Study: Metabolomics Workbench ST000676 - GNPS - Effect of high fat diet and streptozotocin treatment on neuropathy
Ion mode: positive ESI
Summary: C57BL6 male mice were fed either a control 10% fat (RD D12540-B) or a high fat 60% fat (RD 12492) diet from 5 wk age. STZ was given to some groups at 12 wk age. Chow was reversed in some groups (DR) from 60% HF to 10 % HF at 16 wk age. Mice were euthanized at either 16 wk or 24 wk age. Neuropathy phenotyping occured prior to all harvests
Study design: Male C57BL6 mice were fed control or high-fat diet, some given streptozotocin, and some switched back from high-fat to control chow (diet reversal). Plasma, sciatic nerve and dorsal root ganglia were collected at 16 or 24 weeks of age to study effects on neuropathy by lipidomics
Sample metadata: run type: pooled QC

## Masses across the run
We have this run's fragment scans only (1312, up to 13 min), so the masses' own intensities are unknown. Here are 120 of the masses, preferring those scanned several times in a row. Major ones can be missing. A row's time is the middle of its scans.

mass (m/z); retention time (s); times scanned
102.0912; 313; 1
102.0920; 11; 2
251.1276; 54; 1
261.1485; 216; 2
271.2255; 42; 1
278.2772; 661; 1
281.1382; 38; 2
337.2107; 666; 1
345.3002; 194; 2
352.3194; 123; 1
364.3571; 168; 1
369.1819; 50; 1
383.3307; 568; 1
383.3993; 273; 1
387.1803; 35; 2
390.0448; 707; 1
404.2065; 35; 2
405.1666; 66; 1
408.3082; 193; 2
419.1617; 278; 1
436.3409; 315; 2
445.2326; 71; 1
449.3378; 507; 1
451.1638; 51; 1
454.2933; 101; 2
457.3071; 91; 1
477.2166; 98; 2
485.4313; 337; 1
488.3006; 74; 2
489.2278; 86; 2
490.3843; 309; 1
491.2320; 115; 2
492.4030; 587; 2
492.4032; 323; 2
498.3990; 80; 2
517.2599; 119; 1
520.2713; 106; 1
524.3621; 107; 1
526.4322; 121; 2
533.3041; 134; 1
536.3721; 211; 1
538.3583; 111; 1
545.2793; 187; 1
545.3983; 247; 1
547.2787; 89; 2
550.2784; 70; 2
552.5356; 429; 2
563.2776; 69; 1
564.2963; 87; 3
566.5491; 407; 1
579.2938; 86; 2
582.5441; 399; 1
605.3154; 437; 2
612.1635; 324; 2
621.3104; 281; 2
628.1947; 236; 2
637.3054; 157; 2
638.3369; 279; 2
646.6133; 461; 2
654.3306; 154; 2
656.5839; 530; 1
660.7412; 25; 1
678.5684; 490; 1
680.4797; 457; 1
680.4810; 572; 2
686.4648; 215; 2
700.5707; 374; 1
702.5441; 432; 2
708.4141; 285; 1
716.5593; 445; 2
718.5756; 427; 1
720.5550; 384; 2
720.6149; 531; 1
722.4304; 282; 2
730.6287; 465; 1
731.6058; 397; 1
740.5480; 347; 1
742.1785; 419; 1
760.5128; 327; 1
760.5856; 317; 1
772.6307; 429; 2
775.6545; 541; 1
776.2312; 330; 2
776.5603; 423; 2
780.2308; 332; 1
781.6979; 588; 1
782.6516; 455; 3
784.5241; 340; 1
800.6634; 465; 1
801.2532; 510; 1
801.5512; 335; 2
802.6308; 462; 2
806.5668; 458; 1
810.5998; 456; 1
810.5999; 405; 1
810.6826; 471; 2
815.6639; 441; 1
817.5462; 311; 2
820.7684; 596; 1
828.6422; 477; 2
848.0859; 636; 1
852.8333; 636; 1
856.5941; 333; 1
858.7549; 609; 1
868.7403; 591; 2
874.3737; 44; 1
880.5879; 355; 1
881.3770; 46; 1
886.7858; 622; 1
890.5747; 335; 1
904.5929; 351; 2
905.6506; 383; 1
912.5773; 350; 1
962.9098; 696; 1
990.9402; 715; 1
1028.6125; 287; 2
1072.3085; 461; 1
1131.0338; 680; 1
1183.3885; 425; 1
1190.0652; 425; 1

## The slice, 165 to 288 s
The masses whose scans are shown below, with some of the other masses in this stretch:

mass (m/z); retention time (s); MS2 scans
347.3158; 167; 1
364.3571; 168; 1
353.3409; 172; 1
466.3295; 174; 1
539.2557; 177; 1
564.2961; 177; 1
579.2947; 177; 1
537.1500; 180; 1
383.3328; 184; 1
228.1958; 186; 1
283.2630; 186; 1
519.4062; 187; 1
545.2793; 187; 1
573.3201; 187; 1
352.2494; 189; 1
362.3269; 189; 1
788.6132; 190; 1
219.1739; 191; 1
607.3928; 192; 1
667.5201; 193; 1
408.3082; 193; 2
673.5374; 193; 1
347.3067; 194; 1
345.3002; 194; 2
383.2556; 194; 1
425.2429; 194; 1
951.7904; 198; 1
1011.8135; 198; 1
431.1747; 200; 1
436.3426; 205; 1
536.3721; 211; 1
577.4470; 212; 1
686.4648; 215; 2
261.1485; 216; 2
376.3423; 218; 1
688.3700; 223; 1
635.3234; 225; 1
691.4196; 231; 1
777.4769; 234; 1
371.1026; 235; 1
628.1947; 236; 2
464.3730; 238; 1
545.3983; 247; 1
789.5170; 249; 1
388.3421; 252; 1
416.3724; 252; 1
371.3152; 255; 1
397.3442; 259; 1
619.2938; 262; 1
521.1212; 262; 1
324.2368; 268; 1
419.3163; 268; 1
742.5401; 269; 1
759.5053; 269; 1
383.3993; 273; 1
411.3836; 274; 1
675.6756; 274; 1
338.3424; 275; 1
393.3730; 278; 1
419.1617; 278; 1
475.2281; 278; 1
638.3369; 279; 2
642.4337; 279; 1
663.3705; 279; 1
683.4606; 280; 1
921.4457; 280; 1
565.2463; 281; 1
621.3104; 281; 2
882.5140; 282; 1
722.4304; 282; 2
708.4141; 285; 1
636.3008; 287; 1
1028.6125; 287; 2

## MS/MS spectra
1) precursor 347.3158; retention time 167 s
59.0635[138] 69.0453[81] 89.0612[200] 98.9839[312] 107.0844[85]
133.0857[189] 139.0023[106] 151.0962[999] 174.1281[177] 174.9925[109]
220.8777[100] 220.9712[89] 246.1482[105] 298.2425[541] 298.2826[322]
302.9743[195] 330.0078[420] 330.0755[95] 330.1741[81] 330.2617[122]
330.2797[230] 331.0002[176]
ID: Best ion formula, uncertain: C20H43O4+.

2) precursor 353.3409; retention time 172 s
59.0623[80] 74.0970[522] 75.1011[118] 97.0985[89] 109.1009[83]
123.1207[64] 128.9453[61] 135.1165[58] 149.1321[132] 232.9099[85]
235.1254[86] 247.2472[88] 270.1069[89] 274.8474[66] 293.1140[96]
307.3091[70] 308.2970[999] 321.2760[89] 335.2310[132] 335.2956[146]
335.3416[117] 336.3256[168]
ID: Fragments with one fitting formula: 149.1321 C11H17+, 135.1165 C10H15+, 109.1009 C8H13+, 74.0970 C4H12N+. No formula scored well. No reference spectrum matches.

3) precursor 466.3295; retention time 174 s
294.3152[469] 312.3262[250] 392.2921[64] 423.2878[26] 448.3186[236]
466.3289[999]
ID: Likely formula C23H48NO6P ([M+H]+, ion C23H49NO6P+). Class: Glycerophospholipids.
Peak assignments:
- 294.3152: C20H40N+
- 312.3262: C20H42NO+
- 392.2921: C20H43NO4P+ loss of C3H6O2
- 423.2878: C21H44O6P+ loss of C2H5N
- 448.3186: C23H47NO5P+ loss of H2O
- 466.3289: precursor

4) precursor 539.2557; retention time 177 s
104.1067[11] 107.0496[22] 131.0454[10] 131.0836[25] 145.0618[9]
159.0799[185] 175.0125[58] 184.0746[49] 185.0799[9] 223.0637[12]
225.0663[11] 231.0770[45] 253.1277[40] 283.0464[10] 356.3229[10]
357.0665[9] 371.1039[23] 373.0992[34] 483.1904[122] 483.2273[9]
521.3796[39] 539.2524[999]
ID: Losses from the precursor: C4H8 to 483.1904. Fragments with one fitting formula: 107.0496 C7H7O+, 104.1067 C5H14NO+. No formula scored well. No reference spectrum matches.

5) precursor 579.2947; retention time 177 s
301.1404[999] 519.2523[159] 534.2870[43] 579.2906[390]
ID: The ion is C32H44NaO8+. This scan alone may not settle the call.
Peak assignments:
- 301.1404: C16H22NaO4+
- 579.2906: precursor

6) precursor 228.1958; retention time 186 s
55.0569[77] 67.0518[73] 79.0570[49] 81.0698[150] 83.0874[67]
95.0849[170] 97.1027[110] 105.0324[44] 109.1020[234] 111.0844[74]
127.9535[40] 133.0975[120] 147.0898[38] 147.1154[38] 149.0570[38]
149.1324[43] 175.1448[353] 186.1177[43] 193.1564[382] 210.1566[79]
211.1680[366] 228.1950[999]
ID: The ion is C13H26NO2+. This scan alone may not settle the call.

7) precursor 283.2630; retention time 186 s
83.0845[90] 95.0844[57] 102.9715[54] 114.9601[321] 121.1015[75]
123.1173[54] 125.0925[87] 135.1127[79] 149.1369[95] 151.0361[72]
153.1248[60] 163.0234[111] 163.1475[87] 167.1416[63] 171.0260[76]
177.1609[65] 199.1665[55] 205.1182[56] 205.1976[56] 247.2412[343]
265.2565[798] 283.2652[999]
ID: Losses from the precursor: 2 H2O to 247.2412. Fragments with one fitting formula: 123.1173 C9H15+, 83.0845 C6H11+. No formula scored well. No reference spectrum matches.

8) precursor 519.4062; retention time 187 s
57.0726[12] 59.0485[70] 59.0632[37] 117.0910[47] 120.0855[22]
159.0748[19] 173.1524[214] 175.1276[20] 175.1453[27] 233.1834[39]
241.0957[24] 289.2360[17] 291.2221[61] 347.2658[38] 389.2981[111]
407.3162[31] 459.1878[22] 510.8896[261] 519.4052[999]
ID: Fragments with one fitting formula: 117.0910 C6H13O2+, 59.0485 C3H7O+. No formula scored well. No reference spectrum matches.

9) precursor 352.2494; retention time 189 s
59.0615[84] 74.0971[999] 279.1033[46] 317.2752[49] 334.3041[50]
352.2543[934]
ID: The ion is C20H34NO4+. This scan alone may not settle the call.
Peak assignments:
- 74.0971: C4H12N+

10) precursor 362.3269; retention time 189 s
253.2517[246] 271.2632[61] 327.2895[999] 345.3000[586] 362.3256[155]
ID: Likely the lipid MG 17:0 (C20H40O4, [M+NH4]+).
Peak assignments:
- 253.2517: C17H33O+
- 271.2632: C17H35O2+ loss of C3H9NO2
- 327.2895: C20H39O3+ loss of H2O + NH3
- 345.3000: C20H41O4+ loss of NH3
- 362.3256: precursor

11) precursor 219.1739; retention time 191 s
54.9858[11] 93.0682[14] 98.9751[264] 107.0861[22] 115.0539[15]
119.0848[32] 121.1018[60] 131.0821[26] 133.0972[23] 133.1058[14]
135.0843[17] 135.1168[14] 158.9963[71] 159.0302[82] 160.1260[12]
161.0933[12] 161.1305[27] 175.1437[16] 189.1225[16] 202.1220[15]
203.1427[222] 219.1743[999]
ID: The ion is C15H23O+. This scan alone may not settle the call.

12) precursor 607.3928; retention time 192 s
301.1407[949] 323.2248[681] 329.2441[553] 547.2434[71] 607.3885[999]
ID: Ranked ion formulas (unconfirmed): C31H56N2NaO8+, score 0.19. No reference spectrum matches.

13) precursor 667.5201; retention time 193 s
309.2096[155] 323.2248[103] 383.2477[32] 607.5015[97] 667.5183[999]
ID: Ranked ion formulas (unconfirmed): C36H77O6P2+, score 0.46. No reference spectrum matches.

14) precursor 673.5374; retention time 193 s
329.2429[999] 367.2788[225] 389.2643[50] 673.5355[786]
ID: Ranked ion formulas (unconfirmed): C37H73N2O8+, score 0.22. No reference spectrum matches.

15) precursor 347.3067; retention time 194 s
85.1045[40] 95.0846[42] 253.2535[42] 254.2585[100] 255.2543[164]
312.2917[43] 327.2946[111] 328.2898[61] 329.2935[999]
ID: Ranked ion formulas (unconfirmed): C22H39N2O+, score 0.91. If right, neutral C22H38N2O, [M+H]+. If C22H39N2O+: fragment formulas: 329.2935 C22H37N2+, 253.2535 C17H33O+, 95.0846 C7H11+. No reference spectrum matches.

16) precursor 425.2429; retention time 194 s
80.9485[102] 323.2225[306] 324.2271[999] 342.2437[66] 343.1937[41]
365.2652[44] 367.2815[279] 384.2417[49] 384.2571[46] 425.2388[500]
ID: Ranked ion formulas (unconfirmed): C25H33N2O4+, score 0.12. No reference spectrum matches.

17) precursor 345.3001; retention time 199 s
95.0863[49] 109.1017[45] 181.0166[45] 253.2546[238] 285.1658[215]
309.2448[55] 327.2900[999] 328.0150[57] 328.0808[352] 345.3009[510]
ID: Comes out with scan 10, and together they fit one molecule, C20H40O4, as [M+NH4]+ there and [M+H]+ here. Tentatively the lipid MG 17:0 (C20H40O4, [M+H]+). This scan alone may not settle the call.
Peak assignments:
- 95.0863: C7H11+
- 109.1017: C8H13+
- 327.2900: C20H39O3+ loss of H2O
- 345.3009: precursor

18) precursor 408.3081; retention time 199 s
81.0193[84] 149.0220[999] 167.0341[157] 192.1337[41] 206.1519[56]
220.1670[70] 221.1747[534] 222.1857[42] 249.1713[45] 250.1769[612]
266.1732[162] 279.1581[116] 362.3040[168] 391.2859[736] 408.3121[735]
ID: Likely formula C24H38O4 ([M+NH4]+, ion C24H42NO4+). Class: Benzene and substituted derivatives.
Peak assignments:
- 167.0341: C8H7O4+
- 221.1747: C11H25O4+
- 222.1857: C14H24NO+
- 266.1732: C15H24NO3+
- 279.1581: C16H23O4+
- 362.3040: C23H40NO2+ loss of CH2O2
- 391.2859: C24H39O4+ loss of NH3
- 408.3121: precursor

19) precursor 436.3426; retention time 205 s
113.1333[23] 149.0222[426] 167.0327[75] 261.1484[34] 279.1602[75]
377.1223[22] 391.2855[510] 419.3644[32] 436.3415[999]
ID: Likely formula C26H42O4 ([M+NH4]+, ion C26H46NO4+). Class: Benzene and substituted derivatives.
Peak assignments:
- 149.0222: C8H5O3+
- 167.0327: C8H7O4+
- 279.1602: C16H23O4+
- 391.2855: C24H39O4+ loss of C2H7N
- 436.3415: precursor

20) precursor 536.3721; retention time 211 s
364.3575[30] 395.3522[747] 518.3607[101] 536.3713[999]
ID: [M+H]+ of LPE 22:1, C27H54NO7P (rule-based lipid annotation).
Peak assignments:
- 364.3575: C24H46NO+
- 395.3522: C25H47O3+
- 518.3607: C27H53NO6P+ loss of H2O
- 536.3713: precursor

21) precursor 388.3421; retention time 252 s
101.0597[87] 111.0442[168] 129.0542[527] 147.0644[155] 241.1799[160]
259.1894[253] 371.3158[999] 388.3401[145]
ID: The ion is C22H46NO4+. Class: Fatty Acyls.
Peak assignments:
- 101.0597: C5H9O2+
- 111.0442: C6H7O2+
- 129.0542: C6H9O3+
- 147.0644: C6H11O4+
- 259.1894: C14H27O4+
- 371.3158: C22H43O4+ loss of NH3
- 388.3401: precursor

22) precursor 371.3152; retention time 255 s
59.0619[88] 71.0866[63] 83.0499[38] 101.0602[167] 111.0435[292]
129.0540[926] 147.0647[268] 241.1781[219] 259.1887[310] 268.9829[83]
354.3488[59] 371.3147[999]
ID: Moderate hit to Di(2-ethylhexyl) adipate, CCCCC(CC)COC(=O)CCCCC(=O)OCC(CC)CCCC; C22H42O4 as [M+H]+. The formula is firmer than the structure. Belongs to Lipids and lipid-like molecules > Fatty Acyls.
Peak assignments:
- 83.0499: C5H7O+
- 101.0602: C5H9O2+
- 111.0435: C6H7O2+
- 129.0540: C6H9O3+
- 147.0647: C6H11O4+
- 241.1781: C14H25O3+
- 259.1887: C14H27O4+
- 371.3147: precursor

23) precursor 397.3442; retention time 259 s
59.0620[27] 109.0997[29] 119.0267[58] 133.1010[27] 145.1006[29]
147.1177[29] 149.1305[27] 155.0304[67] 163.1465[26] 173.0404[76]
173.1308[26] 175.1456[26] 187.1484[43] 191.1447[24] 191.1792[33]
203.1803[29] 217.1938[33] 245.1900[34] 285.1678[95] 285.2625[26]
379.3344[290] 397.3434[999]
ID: The ion is C28H45O+. Class: Steroids and steroid derivatives.
Peak assignments:
- 133.1010: C10H13+
- 145.1006: C11H13+
- 187.1484: C14H19+
- 191.1792: C14H23+
- 217.1938: C16H25+
- 245.1900: C17H25O+
- 379.3344: C28H43+ loss of H2O
- 397.3434: precursor
Structure candidates for C28H44O [M+H]+, most likely first:
- 3-dehydro-4-methylzymosterol, CC(C)=CCCC(C)C1CCC2C3=C(CCC21C)C1(C)CCC(=O)C(C)C1CC3, p=0.13
- ergosta-5,7,24(28)-trien-3beta-ol, C=C(CCC(C)C1CCC2C3=CC=C4CC(O)CCC4(C)C3CCC21C)C(C)C, p=0.09
- other, p=0.78

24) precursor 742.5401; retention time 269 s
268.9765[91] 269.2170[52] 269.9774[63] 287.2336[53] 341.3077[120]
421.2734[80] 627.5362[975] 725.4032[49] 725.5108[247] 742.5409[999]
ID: The ion is C41H77NO8P+. Class: Glycerophospholipids.
Peak assignments:
- 341.3077: C24H39N+•
- 725.5108: C41H74O8P+ loss of NH3
- 742.5409: precursor

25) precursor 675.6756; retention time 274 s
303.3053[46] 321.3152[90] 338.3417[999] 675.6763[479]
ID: The ion is C44H87N2O2+. Class: Fatty Acyls.
Peak assignments:
- 303.3053: C22H39+
- 321.3152: C22H41O+
- 338.3417: C22H44NO+
- 675.6763: precursor

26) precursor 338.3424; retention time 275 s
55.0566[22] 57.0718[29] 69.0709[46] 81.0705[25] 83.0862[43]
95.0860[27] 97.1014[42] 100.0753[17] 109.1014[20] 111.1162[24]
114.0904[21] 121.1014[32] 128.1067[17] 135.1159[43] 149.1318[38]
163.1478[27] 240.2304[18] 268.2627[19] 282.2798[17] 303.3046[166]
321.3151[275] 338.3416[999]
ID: [M+H]+ of FA 22:1 amide, C22H43NO; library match, given at the level the spectrum supports. Compound class: fatty acid amide.
Peak assignments:
- 81.0705: C6H9+
- 83.0862: C6H11+
- 95.0860: C7H11+
- 97.1014: C7H13+
- 100.0753: C5H10NO+
- 109.1014: C8H13+
- 111.1162: C8H15+
- 114.0904: C6H12NO+
- 121.1014: C9H13+
- 128.1067: C7H14NO+
- 135.1159: C10H15+
- 149.1318: C11H17+
- 163.1478: C12H19+
- 240.2304: C15H30NO+ loss of C7H14
- 268.2627: C17H34NO+ loss of C5H10
- 303.3046: C22H39+ loss of H2O + NH3
- 321.3151: C22H41O+ loss of NH3
- 338.3416: precursor

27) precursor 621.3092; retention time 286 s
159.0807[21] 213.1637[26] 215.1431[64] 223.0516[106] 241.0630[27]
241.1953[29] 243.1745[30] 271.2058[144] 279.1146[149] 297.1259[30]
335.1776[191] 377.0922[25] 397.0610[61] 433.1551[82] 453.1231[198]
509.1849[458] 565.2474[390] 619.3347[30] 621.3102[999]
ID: Likely formula C33H50O7P2 ([M+H]+, ion C33H51O7P2+). Class: Benzene and substituted derivatives.
Peak assignments:
- 159.0807: C11H11O+
- 213.1637: C16H21+
- 215.1431: C15H19O+
- 223.0516: C11H12O3P+
- 241.1953: C18H25+
- 243.1745: C17H23O+
- 271.2058: C19H27O+
- 279.1146: C15H20O3P+
- 377.0922: C15H23O7P2+
- 397.0610: C17H19O7P2+
- 433.1551: C19H31O7P2+
- 453.1231: C21H27O7P2+
- 509.1849: C25H35O7P2+
- 565.2474: C29H43O7P2+ loss of C4H8
- 621.3102: precursor

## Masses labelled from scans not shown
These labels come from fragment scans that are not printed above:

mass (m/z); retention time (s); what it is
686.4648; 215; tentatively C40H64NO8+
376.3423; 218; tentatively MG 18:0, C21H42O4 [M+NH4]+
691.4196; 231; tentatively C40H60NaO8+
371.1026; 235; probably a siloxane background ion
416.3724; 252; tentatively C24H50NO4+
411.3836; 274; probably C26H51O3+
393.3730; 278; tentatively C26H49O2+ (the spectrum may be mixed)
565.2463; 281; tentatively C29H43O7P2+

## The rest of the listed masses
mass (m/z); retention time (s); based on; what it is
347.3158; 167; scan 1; tentatively C20H43O4+
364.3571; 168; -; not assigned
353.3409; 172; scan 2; not assigned
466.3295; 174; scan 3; probably C23H48NO6P [M+H]+
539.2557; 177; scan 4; not assigned
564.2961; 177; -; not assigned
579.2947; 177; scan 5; probably C32H44NaO8+
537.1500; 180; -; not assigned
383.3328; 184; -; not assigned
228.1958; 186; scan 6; probably C13H26NO2+
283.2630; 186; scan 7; not assigned
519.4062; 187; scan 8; not assigned
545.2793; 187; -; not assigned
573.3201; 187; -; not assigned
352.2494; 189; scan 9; probably C20H34NO4+
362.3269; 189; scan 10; likely MG 17:0, C20H40O4 [M+NH4]+
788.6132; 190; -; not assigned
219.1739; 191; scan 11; probably C15H23O+
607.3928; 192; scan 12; not assigned
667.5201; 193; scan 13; not assigned
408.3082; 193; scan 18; probably C24H38O4 [M+NH4]+
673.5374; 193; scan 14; not assigned
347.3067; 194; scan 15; not assigned
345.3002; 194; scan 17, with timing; probably [M+H]+ of the molecule that gives 362.3269 (likely MG 17:0)
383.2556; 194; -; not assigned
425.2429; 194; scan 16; not assigned
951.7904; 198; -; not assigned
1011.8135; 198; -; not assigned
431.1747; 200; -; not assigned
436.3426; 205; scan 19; probably C26H42O4 [M+NH4]+
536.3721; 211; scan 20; LPE 22:1, C27H54NO7P [M+H]+
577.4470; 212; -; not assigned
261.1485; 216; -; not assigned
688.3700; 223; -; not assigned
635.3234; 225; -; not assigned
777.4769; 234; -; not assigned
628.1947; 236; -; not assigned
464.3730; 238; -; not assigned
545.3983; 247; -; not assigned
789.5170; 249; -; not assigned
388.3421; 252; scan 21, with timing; probably [M+NH4]+ of the molecule that gives 371.3152 (tentatively Di(2-ethylhexyl) adipate or an isomer), usually a lab contaminant
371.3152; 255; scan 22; tentatively Di(2-ethylhexyl) adipate or an isomer, C22H42O4 [M+H]+, usually a lab contaminant
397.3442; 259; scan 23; C28H45O+
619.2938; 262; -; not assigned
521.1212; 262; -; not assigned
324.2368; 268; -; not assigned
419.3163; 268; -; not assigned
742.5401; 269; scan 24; C41H77NO8P+
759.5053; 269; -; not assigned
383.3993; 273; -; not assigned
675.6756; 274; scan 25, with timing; probably [2M+H]+ of the molecule that gives 338.3424 (putatively FA 22:1 amide), usually a lab contaminant
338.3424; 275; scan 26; putatively FA 22:1 amide, C22H43NO [M+H]+, usually a lab contaminant
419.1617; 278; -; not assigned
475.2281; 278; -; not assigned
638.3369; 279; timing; probably [M+NH4]+ of the molecule that gives 621.3104 (C33H50O7P2)
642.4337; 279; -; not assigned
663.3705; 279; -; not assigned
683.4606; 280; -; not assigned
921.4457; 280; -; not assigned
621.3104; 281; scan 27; probably C33H50O7P2 [M+H]+
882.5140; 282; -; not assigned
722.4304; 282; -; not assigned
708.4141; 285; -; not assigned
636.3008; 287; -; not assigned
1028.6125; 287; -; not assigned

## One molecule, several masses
- At 189 s, 2 masses probably come from one molecule, likely MG 17:0 (C20H40O4): 362.3269 [M+NH4]+ and 345.3002 [M+H]+.
- At 255 s, 2 masses probably come from one molecule, tentatively Di(2-ethylhexyl) adipate or an isomer (C22H42O4), usually a lab contaminant: 371.3152 [M+H]+ and 388.3421 [M+NH4]+.
- At 275 s, 2 masses probably come from one molecule, putatively FA 22:1 amide (C22H43NO), usually a lab contaminant: 338.3424 [M+H]+ and 675.6756 [2M+H]+.
- At 281 s, 2 masses probably come from one molecule, C33H50O7P2: 621.3104 [M+H]+ and 638.3369 [M+NH4]+.